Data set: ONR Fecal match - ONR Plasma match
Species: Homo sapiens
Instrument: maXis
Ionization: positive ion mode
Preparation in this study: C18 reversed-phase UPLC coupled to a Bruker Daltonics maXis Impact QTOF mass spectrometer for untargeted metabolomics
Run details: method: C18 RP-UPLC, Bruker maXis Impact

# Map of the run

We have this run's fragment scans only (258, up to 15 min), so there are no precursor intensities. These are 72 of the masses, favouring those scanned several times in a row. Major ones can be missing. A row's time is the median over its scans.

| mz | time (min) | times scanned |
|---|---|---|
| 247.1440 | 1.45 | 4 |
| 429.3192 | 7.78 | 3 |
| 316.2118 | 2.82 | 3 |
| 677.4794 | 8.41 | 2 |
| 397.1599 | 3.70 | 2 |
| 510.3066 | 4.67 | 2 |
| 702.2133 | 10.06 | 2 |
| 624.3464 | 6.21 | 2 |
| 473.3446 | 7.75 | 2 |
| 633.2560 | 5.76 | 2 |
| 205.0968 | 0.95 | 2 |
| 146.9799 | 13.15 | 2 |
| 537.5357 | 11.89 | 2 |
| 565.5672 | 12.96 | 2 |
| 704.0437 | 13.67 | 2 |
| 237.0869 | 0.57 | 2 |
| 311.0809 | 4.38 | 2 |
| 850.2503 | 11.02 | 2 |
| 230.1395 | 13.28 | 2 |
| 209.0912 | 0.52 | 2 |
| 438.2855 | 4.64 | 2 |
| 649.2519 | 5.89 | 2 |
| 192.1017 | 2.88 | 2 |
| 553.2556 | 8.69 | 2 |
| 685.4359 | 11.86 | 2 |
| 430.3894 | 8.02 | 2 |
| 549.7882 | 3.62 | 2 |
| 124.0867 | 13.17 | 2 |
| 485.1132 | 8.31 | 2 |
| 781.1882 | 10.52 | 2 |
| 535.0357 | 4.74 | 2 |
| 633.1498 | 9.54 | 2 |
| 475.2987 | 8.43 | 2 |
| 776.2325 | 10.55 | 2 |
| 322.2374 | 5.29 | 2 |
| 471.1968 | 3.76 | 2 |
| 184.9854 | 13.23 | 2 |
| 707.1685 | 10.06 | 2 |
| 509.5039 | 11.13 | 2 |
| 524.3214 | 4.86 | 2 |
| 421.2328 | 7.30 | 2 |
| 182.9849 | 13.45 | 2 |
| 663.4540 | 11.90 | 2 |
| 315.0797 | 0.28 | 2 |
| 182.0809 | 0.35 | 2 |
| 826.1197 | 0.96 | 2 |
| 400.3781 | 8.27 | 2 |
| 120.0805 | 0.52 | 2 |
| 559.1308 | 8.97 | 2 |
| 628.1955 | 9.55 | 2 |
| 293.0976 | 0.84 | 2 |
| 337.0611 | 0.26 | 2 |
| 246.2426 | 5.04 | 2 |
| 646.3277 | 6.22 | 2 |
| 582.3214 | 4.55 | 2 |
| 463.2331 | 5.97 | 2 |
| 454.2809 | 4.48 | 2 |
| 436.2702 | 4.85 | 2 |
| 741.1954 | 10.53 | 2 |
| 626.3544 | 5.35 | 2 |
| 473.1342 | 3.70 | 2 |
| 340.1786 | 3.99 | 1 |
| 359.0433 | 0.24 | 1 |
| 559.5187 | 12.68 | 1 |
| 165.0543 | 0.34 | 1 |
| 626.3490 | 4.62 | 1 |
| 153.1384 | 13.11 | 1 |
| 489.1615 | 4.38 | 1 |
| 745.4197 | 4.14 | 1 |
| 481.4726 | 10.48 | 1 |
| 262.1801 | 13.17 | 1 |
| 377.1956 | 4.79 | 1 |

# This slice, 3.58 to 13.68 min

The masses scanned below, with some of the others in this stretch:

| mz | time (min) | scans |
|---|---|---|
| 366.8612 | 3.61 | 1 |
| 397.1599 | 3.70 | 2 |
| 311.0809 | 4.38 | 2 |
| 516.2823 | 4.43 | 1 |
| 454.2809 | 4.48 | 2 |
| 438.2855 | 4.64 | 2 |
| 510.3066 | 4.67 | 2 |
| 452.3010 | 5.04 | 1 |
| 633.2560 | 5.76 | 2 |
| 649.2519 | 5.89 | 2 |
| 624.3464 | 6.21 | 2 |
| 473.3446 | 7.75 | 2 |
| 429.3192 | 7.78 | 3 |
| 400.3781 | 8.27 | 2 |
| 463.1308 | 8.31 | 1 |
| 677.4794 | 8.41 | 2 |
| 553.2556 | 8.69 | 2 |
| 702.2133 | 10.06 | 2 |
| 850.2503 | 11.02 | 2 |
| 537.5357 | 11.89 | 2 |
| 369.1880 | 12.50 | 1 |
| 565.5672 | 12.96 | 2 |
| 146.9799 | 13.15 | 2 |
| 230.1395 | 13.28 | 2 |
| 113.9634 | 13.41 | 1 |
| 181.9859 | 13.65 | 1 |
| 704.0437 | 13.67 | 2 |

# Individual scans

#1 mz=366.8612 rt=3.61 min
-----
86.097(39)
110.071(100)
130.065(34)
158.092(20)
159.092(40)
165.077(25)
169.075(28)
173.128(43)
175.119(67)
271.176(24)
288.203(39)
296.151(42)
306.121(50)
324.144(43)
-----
Fragments with one fitting formula: 159.092 C10H11N2+, 158.092 C6H12N3O2+, 130.065 C9H8N+, 110.071 C5H8N3+, 86.097 C5H12N+. Possible markers: 159.092 (tryptophan immonium), 130.065 (indole methylene), 110.071 (histidine immonium).

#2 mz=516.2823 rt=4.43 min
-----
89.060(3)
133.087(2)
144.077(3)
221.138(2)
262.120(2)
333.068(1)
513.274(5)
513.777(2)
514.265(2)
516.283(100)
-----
Fragments with one fitting formula: 144.077 C5H10N3O2+, 89.060 C4H9O2+. Possible markers: 89.060 (polyethylene glycol unit).

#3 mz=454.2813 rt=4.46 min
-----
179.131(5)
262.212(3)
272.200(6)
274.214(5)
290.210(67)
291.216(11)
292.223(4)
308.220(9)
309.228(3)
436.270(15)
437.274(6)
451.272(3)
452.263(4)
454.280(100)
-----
Neutral losses: H2O to 436.270. Fragments: 436.270 C24H38NO6+, 290.210 C18H28NO2+, 272.200 C18H26NO+. C24H40NO7+; most likely C24H39NO7 as [M+H]+. No structure assigned. (p = 0.86)

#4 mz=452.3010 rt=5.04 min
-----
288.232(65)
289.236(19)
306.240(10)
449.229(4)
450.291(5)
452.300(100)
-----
Ranked ion formulas (unconfirmed): C25H42NO6+, score 0.42.

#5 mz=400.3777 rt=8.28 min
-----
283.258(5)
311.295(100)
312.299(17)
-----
Tentative composition C24H50NO3+. (p = 0.86).
Candidates for C24H50NO3 [M]+, with the chance of each: 2-hydroxyethyl-dimethyl-(2-octadecanoyloxyethyl)azanium, CCCCCCCCCCCCCCCCCC(=O)OCC[N+](C)(C)CCO, p=0.45; something else, p=0.55

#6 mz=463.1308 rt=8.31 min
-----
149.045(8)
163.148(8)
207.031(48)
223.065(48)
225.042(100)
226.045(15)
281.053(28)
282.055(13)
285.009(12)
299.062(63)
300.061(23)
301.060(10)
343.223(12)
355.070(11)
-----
Fragments with one fitting formula: 163.148 C12H19+. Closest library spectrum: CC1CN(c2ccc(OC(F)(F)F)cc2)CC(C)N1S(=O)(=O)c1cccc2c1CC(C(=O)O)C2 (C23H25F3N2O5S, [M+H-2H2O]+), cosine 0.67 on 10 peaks; too weak to name it.

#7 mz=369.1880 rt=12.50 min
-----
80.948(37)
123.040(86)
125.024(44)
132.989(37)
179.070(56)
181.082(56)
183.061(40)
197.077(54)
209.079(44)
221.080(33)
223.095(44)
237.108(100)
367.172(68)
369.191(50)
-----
Tentative composition C17H30NaO7+. This scan alone may not settle the call.

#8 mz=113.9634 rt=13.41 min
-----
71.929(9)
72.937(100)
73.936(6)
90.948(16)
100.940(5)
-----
Likely inorganic or metal-containing ion. (p = 0.80)

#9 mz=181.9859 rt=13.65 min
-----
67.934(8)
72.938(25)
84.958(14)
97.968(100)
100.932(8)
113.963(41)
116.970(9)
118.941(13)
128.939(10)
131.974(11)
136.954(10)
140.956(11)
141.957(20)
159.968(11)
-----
Likely inorganic or metal-containing ion. (p = 0.80)

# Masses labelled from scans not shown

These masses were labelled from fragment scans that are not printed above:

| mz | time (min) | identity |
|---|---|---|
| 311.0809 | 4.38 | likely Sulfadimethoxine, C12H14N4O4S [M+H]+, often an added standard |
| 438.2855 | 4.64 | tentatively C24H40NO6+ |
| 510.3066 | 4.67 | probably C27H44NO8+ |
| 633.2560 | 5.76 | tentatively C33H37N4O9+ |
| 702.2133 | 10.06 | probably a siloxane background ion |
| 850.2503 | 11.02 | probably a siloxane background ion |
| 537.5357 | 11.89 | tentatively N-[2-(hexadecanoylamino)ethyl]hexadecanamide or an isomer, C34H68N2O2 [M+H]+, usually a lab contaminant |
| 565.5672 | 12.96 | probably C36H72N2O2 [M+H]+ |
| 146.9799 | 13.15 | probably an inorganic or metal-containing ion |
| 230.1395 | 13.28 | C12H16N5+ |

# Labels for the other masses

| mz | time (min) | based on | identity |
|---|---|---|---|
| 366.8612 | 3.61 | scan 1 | unassigned |
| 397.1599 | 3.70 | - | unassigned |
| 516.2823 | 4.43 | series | likely an ethoxylated polymer, in a series 44.026 Da apart in neutral mass |
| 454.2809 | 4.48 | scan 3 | probably C24H39NO7 [M+H]+ |
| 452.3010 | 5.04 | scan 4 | unassigned |
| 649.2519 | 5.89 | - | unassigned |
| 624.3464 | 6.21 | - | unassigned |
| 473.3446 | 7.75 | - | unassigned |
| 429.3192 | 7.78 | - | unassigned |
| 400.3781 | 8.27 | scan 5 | tentatively C24H50NO3+ |
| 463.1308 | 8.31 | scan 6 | unassigned |
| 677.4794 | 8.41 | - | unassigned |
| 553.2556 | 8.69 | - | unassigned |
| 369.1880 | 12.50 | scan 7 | tentatively C17H30NaO7+ |
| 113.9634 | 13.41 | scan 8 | probably an inorganic or metal-containing ion |
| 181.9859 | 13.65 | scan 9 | probably an inorganic or metal-containing ion |
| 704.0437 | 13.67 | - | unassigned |